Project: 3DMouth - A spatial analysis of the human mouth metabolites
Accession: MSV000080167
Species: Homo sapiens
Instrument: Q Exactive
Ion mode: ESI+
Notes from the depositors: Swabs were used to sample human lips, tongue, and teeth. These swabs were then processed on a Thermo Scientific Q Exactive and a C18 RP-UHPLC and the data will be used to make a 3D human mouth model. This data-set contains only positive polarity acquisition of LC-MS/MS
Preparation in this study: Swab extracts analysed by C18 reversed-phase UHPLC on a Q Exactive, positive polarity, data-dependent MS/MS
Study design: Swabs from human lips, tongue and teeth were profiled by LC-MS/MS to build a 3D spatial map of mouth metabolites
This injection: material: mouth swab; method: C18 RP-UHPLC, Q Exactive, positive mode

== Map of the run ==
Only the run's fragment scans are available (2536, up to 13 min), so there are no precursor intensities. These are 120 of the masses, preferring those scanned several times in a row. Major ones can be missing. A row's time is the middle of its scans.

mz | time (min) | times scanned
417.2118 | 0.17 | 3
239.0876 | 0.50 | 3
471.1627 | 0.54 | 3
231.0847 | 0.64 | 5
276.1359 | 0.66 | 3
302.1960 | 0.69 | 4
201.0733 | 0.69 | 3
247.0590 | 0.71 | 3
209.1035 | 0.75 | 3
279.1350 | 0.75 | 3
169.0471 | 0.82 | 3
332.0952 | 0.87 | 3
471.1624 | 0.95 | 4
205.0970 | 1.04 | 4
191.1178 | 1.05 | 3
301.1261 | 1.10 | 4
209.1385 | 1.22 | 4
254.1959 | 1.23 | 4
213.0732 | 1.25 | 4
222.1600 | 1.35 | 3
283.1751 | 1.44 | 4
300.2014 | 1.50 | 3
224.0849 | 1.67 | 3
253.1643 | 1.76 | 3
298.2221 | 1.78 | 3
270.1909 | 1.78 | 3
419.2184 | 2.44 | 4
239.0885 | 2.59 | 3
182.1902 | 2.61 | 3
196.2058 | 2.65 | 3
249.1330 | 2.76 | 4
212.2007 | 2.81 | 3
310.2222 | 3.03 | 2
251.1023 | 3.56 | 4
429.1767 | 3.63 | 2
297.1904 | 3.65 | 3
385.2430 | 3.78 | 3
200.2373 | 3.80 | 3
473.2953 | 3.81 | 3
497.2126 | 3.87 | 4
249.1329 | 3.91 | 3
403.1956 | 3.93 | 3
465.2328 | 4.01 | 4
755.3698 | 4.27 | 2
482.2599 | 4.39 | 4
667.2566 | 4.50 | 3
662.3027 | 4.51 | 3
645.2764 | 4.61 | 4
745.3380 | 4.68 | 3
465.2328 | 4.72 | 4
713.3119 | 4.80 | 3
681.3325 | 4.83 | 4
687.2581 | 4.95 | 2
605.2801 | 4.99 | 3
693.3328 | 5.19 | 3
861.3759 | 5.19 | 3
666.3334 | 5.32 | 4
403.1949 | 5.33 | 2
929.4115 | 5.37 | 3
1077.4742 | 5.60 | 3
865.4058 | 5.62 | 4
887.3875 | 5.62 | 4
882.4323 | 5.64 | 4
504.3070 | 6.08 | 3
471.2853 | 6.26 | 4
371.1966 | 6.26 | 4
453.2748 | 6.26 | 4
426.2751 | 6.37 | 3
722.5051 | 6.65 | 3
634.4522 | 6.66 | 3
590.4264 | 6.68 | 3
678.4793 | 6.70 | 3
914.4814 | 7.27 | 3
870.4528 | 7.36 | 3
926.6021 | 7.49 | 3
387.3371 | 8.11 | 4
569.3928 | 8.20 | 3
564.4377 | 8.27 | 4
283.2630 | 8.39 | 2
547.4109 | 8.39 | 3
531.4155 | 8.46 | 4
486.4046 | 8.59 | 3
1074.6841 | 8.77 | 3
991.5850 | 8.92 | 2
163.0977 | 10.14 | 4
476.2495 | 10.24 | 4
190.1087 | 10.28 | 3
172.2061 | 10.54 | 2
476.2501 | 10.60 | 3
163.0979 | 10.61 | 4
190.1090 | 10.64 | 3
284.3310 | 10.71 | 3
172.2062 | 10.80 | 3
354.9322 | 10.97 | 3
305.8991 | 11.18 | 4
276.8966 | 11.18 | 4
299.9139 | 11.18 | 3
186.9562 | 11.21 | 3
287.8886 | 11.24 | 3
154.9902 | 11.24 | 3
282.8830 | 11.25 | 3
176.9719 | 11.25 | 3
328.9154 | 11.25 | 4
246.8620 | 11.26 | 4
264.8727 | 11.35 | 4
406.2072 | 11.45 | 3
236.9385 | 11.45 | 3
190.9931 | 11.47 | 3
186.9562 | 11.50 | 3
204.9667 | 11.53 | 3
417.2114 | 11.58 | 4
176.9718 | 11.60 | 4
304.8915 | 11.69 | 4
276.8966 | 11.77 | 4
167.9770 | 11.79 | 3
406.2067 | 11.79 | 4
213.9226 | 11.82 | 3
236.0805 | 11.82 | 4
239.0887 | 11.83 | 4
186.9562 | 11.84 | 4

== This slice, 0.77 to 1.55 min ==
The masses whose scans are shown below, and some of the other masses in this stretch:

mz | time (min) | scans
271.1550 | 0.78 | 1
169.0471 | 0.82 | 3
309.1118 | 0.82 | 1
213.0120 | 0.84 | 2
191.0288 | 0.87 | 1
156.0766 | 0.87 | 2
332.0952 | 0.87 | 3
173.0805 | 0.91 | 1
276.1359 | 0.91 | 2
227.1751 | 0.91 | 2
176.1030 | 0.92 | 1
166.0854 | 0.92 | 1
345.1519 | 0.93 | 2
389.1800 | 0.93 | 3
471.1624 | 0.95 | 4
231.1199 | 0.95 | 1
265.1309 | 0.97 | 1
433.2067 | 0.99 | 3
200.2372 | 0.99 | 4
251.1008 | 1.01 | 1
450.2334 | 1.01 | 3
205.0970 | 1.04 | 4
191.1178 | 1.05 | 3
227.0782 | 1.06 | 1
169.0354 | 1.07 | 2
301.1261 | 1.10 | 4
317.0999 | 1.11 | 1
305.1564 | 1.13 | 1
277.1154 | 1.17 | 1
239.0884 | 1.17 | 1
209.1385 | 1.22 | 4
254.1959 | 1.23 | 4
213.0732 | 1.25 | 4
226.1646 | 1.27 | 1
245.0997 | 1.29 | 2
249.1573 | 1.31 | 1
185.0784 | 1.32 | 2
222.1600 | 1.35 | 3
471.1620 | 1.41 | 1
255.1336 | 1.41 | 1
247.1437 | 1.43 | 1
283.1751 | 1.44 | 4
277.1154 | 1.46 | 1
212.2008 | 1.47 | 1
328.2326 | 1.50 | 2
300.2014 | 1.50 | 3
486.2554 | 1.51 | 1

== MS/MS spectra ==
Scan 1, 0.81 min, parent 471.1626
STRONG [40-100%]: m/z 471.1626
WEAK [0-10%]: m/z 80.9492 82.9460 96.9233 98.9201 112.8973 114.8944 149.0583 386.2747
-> Ion formula probably C20H32KO10+. Another ion of the same compound would help confirm this.

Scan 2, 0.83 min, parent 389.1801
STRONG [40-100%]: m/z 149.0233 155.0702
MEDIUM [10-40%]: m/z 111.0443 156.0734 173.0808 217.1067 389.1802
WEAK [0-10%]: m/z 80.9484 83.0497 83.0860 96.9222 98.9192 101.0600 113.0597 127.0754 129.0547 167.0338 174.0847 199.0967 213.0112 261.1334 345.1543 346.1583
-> [M+H]+ of C18H28O9; best candidate, uncertain: 1,4,7,14,17-pentaoxacyclotricosane-8,13,18,23-tetrone, O=C1CCCCC(=O)OCCOC(=O)CCCCC(=O)OCCOCCO1. (p = 0.65).
Peak assignments:
- 389.1802 precursor
- 345.1543 C16H25O8+ (loss of C2H4O)
- 167.0338 C8H7O4+
- 149.0233 C8H5O3+
- 129.0547 C6H9O3+
- 127.0754 C7H11O2+
- 111.0443 C6H7O2+
- 83.0497 C5H7O+
Chance of each structure for C18H28O9 [M+H]+:
- 1,4,7,14,17-pentaoxacyclotricosane-8,13,18,23-tetrone, O=C1CCCCC(=O)OCCOC(=O)CCCCC(=O)OCCOCCO1 65%
- none of these 35%

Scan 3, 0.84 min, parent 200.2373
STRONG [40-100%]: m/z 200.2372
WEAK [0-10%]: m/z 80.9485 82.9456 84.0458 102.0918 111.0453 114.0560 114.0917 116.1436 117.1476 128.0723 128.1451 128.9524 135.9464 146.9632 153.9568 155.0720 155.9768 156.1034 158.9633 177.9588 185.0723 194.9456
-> Ion formula probably C13H30N+.

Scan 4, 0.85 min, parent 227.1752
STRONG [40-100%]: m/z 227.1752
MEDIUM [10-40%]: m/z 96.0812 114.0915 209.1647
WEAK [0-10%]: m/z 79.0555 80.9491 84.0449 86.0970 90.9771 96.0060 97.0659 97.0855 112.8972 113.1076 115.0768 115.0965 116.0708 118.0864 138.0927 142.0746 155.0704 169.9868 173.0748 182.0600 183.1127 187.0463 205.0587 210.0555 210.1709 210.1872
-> The ion is C12H23N2O2+. A better scan would help confirm this. (p = 0.91).
Peak assignments:
- 227.1752 precursor
- 209.1647 C12H21N2O+ (loss of H2O)
- 183.1127 C9H15N2O2+ (loss of C3H8)
- 118.0864 C5H12NO2+
- 116.0708 C5H10NO2+
- 115.0768 C6H11O2+
- 114.0915 C6H12NO+
- 113.1076 C6H13N2+
- 96.0812 C6H10N+
- 86.0970 C5H12N+
- 84.0449 C4H6NO+
- 79.0555 C6H7+

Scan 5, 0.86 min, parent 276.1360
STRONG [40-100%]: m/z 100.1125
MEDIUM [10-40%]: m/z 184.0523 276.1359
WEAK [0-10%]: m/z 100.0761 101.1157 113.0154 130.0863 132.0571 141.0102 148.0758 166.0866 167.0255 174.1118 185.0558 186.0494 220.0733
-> By mass alone: 100.1125 C6H14N+. Formula candidates: C12H23NO4P+ 0.24. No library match.

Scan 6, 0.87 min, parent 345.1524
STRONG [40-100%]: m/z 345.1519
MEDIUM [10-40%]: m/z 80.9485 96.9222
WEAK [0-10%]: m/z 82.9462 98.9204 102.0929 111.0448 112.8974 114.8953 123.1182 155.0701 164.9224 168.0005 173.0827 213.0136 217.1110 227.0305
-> Ion formula probably C14H26NaO8+. Another ion of the same compound would help confirm this.

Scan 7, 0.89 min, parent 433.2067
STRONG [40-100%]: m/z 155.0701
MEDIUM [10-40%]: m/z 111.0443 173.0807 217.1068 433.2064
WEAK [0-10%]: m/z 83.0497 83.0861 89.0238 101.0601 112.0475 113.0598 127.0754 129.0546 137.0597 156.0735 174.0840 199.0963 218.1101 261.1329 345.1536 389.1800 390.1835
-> [M+H]+ of C20H32O10; best candidate, uncertain: 1,4,7,14,17,20-hexaoxacyclohexacosane-8,13,21,26-tetrone, O=C1CCCCC(=O)OCCOCCOC(=O)CCCCC(=O)OCCOCCO1. (p = 0.67).
Peak assignments:
- 433.2064 precursor
- 389.1800 C18H29O9+ (loss of C2H4O)
- 129.0546 C6H9O3+
- 127.0754 C7H11O2+
- 111.0443 C6H7O2+
- 83.0497 C5H7O+
Chance of each structure for C20H32O10 [M+H]+:
- 1,4,7,14,17,20-hexaoxacyclohexacosane-8,13,21,26-tetrone, O=C1CCCCC(=O)OCCOCCOC(=O)CCCCC(=O)OCCOCCO1 67%
- none of these 33%

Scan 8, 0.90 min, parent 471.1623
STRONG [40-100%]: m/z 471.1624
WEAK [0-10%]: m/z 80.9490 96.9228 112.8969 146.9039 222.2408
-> The ion is C20H32KO10+. Another ion of the same compound would help confirm this.

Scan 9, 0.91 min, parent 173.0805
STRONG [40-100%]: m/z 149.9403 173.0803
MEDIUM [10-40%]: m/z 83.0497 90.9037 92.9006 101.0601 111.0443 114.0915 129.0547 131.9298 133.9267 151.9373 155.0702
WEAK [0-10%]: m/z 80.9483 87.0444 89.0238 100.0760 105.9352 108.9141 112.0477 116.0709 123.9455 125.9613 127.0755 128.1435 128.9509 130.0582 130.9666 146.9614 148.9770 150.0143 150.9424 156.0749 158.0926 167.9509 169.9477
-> The ion is C8H13O4+. Possibly formed in the source. Some main peaks are unassigned, so the spectrum may be mixed.

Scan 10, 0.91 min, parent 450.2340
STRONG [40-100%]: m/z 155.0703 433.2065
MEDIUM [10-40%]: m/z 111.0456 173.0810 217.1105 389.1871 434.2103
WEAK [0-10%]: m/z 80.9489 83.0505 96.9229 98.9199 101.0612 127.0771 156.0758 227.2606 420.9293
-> Likely 1,4,7,14,17,20-hexaoxacyclohexacosane-8,13,21,26-tetrone, O=C1CCCCC(=O)OCCOCCOC(=O)CCCCC(=O)OCCOCCO1 (C20H32O10, [M+NH4]+). (p = 0.73).
Peak assignments:
- 433.2065 C20H33O10+ (loss of NH3)
- 111.0456 C6H7O2+
Chance of each structure for C20H32O10 [M+NH4]+:
- 1,4,7,14,17,20-hexaoxacyclohexacosane-8,13,21,26-tetrone, O=C1CCCCC(=O)OCCOCCOC(=O)CCCCC(=O)OCCOCCO1 73%
- none of these 27%

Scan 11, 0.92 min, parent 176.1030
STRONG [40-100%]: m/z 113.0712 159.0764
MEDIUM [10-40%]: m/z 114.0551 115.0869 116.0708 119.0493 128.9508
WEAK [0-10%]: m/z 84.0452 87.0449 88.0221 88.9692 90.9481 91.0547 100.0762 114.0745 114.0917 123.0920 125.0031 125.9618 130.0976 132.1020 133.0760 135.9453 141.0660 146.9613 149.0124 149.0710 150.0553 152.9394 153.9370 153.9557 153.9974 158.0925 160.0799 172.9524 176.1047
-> C6H13N3O3, [M+H]+: Citrulline or an isomer (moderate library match). N=C(O)NCCCC(N)C(=O)O.
Peak assignments:
- 176.1047 precursor
- 159.0764 C6H11N2O3+ (loss of NH3)
- 141.0660 C6H9N2O2+ (loss of H2O + NH3)
- 116.0708 C5H10NO2+ (loss of CH4N2O)
- 115.0869 C5H11N2O+ (loss of CH3NO2)
- 114.0551 C5H8NO2+ (loss of CH6N2O)
- 113.0712 C5H9N2O+ (loss of CH5NO2)

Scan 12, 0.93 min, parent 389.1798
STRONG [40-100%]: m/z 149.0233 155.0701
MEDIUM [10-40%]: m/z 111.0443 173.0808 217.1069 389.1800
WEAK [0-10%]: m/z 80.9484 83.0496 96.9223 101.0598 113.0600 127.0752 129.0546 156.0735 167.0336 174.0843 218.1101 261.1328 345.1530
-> [M+H]+ of C18H28O9; best candidate, uncertain: 1,4,7,14,17-pentaoxacyclotricosane-8,13,18,23-tetrone, O=C1CCCCC(=O)OCCOC(=O)CCCCC(=O)OCCOCCO1. (p = 0.65).
Peak assignments:
- 389.1800 precursor
- 345.1530 C16H25O8+ (loss of C2H4O)
- 167.0336 C8H7O4+
- 149.0233 C8H5O3+
- 129.0546 C6H9O3+
- 127.0752 C7H11O2+
- 111.0443 C6H7O2+
- 83.0496 C5H7O+
Chance of each structure for C18H28O9 [M+H]+:
- 1,4,7,14,17-pentaoxacyclotricosane-8,13,18,23-tetrone, O=C1CCCCC(=O)OCCOC(=O)CCCCC(=O)OCCOCCO1 65%
- none of these 35%

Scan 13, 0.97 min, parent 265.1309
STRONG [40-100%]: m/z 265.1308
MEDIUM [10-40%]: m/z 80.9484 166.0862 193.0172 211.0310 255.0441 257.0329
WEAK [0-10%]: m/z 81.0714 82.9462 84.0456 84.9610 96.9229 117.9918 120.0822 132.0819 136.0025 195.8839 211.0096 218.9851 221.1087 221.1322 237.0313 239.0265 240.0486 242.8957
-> The ion is C12H22KN2O2+. Another ion of the same compound would help confirm this. Some main peaks are unassigned, so the spectrum may be mixed.

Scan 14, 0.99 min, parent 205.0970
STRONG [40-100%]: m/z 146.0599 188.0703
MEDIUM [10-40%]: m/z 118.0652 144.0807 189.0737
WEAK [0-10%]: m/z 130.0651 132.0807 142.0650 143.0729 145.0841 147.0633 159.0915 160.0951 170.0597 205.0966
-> C11H12N2O2, seen as [M+H]+. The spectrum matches Tryptophan, c1(CC(N)C(=O)O)c[nH]c2ccccc12 (MSI level 2). Alternative with the same formula: O=C(O)CNCc1c[nH]c2ccccc12.
Peak assignments:
- 205.0966 precursor
- 188.0703 C11H10NO2+ (loss of NH3)
- 170.0597 C11H8NO+ (loss of H2O + NH3)
- 159.0915 C10H11N2+ (loss of CH2O2)
- 146.0599 C9H8NO+ (loss of C2H5NO)
- 144.0807 C10H10N+ (loss of CH3NO2)
- 142.0650 C10H8N+ (loss of CH5NO2)
- 132.0807 C9H10N+ (loss of C2H3NO2)
- 130.0651 C9H8N+ (loss of C2H5NO2)
- 118.0652 C8H8N+ (loss of C3H5NO2)

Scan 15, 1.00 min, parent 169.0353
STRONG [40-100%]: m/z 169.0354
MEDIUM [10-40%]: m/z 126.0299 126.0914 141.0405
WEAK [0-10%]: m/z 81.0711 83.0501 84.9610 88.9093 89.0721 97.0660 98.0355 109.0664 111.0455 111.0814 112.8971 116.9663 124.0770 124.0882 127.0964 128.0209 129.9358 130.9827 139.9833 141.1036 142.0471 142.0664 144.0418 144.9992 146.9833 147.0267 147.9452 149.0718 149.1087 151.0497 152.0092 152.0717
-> The ion is C5H5N4O3+. (p = 0.99).
Peak assignments:
- 169.0354 precursor
- 141.0405 C4H5N4O2+ (loss of CO)
- 126.0299 C4H4N3O2+ (loss of HNCO)
- 98.0355 C3H4N3O+ (loss of C2HNO2)

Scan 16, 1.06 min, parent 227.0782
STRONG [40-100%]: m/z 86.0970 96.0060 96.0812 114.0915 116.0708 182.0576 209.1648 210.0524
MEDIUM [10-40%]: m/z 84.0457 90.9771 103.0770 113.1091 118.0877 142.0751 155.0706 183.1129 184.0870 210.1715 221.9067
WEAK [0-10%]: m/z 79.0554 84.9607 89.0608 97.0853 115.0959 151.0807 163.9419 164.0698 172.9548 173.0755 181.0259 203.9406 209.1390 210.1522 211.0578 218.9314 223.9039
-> Comes out with scan 14, and the two masses fit one molecule, C11H12N2O2, as [M+H]+ there and [M+Na]+ here. Likely Tryptophan, NC(Cc1c[nH]c2ccccc12)C(=O)O (C11H12N2O2, [M+Na]+). Another ion of the same compound would help confirm this. (p = 0.76).
Peak assignments:
- 210.0524 C11H9NNaO2+ (loss of NH3)
- 182.0576 C10H9NNaO+ (loss of CH3NO)
- 181.0259 C10H6NaO2+ (loss of CH6N2)
- 116.0708 C5H10NO2+
- 96.0812 C6H10N+
- 96.0060 C2H3NNaO2+
- 84.0457 C4H6NO+
- 79.0554 C6H7+

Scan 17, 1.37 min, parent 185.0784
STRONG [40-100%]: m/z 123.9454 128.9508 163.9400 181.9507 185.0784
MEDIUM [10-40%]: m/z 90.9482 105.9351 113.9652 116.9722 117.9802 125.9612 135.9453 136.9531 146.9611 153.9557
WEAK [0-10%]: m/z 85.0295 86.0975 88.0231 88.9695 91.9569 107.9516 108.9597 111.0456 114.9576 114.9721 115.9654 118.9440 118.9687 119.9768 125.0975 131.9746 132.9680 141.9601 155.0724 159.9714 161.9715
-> Ion formula probably C7H14NaO4+. This spectrum alone may not be enough to confirm it. Some main peaks are unassigned, so the spectrum may be mixed.

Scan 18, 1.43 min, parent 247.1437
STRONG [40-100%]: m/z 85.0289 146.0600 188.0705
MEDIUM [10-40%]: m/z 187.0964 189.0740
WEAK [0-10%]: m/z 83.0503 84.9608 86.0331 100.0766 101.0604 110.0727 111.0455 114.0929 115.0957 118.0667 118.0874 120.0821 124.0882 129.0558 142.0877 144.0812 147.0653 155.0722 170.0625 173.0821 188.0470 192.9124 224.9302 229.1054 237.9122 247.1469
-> The ion is C14H19N2O2+. (p = 1.00).
Peak assignments:
- 247.1469 precursor
- 188.0705 C11H10NO2+ (loss of C3H9N)
- 146.0600 C9H8NO+
- 144.0812 C10H10N+
- 118.0667 C8H8N+
- 114.0929 C6H12NO+
- 111.0455 C6H7O2+
- 85.0289 C4H5O2+

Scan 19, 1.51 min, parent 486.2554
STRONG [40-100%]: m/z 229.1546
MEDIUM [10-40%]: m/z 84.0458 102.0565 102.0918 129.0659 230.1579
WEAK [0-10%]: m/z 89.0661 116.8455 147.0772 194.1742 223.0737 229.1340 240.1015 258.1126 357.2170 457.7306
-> The ion is C21H36N5O8+. (p = 0.97).
Peak assignments:
- 258.1126 C15H16NO3+
- 240.1015 C15H14NO2+
- 229.1546 C11H21N2O3+
- 147.0772 C5H11N2O3+
- 129.0659 C5H9N2O2+
- 102.0918 C5H12NO+
- 102.0565 C4H8NO2+
- 84.0458 C4H6NO+

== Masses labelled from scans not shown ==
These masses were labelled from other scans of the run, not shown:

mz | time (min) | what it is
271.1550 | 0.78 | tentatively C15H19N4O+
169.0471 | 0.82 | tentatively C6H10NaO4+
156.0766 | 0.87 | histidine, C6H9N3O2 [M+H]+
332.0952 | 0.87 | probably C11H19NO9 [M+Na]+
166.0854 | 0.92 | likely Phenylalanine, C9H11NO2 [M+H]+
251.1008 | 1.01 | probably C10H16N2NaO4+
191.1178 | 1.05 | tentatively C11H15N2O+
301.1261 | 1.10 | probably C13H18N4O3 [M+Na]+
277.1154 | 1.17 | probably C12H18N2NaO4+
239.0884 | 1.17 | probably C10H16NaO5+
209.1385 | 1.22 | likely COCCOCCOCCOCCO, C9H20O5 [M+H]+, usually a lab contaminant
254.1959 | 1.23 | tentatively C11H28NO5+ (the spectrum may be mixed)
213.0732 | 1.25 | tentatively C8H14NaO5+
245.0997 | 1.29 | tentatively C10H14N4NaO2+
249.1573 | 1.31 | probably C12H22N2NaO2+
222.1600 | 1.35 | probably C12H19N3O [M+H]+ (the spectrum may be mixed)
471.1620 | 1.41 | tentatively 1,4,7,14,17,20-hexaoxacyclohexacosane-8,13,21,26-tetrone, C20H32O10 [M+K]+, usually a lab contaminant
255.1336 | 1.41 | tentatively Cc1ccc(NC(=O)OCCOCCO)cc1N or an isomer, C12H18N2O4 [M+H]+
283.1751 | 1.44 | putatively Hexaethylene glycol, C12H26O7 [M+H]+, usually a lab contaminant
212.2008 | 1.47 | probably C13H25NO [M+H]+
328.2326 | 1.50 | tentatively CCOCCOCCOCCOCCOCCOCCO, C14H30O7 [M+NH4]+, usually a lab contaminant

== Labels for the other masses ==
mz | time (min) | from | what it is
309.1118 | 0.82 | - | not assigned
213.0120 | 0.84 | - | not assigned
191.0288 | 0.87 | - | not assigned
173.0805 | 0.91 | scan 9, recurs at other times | probably C8H13O4+ (the spectrum may be mixed) (perhaps background, or a peak's tail)
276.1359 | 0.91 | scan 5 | not assigned
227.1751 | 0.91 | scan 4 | probably C12H23N2O2+
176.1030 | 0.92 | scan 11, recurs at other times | tentatively Citrulline or an isomer, C6H13N3O3 [M+H]+ (perhaps background, or a peak's tail)
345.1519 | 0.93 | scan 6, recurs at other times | tentatively C14H26NaO8+ (perhaps background, or a peak's tail)
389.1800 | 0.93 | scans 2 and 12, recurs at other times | tentatively 1,4,7,14,17-pentaoxacyclotricosane-8,13,18,23-tetrone, C18H28O9 [M+H]+, usually a lab contaminant (perhaps background, or a peak's tail)
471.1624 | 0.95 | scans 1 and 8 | tentatively C20H32KO10+
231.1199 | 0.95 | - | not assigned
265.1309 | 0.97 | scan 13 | probably C12H22KN2O2+ (the spectrum may be mixed)
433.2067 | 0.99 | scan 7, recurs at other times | tentatively 1,4,7,14,17,20-hexaoxacyclohexacosane-8,13,21,26-tetrone, C20H32O10 [M+H]+, usually a lab contaminant (perhaps background, or a peak's tail)
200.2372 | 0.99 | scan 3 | tentatively C13H30N+
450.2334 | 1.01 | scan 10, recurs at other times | likely 1,4,7,14,17,20-hexaoxacyclohexacosane-8,13,21,26-tetrone, C20H32O10 [M+NH4]+, usually a lab contaminant (perhaps background, or a peak's tail)
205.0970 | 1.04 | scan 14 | putatively Tryptophan or an isomer, C11H12N2O2 [M+H]+
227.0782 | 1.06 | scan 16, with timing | probably [M+Na]+ of the molecule that gives 205.0970 (putatively Tryptophan or an isomer)
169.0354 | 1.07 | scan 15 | C5H5N4O3+
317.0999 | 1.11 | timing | probably [M+K]+ of the molecule that gives 301.1261 (C13H18N4O3)
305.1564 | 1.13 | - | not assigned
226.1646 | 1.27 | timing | probably [M+NH4]+ of the molecule that gives 209.1385 (likely COCCOCCOCCOCCO), usually a lab contaminant
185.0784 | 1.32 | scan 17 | tentatively C7H14NaO4+ (the spectrum may be mixed)
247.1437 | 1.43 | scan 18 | C14H19N2O2+
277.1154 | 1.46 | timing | probably [M+Na]+ of the molecule that gives 255.1336 (tentatively Cc1ccc(NC(=O)OCCOCCO)cc1N or an isomer)
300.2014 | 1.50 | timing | probably [M+NH4]+ of the molecule that gives 283.1751 (putatively Hexaethylene glycol), usually a lab contaminant
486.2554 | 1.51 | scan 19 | C21H36N5O8+

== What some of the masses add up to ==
- At 1.04 min, 2 masses probably come from one molecule, putatively Tryptophan or an isomer (C11H12N2O2): 205.0970 [M+H]+ and 227.0782 [M+Na]+.
- At 1.10 min, 2 masses probably come from one molecule, C13H18N4O3: 301.1261 [M+Na]+ and 317.0999 [M+K]+.
- At 1.22 min, 2 masses probably come from one molecule, likely COCCOCCOCCOCCO (C9H20O5), usually a lab contaminant: 209.1385 [M+H]+ and 226.1646 [M+NH4]+.
- At 1.41 min, 2 masses probably come from one molecule, tentatively Cc1ccc(NC(=O)OCCOCCO)cc1N or an isomer (C12H18N2O4): 255.1336 [M+H]+ and 277.1154 [M+Na]+.
- At 1.44 min, 2 masses probably come from one molecule, putatively Hexaethylene glycol (C12H26O7), usually a lab contaminant: 283.1751 [M+H]+ and 300.2014 [M+NH4]+.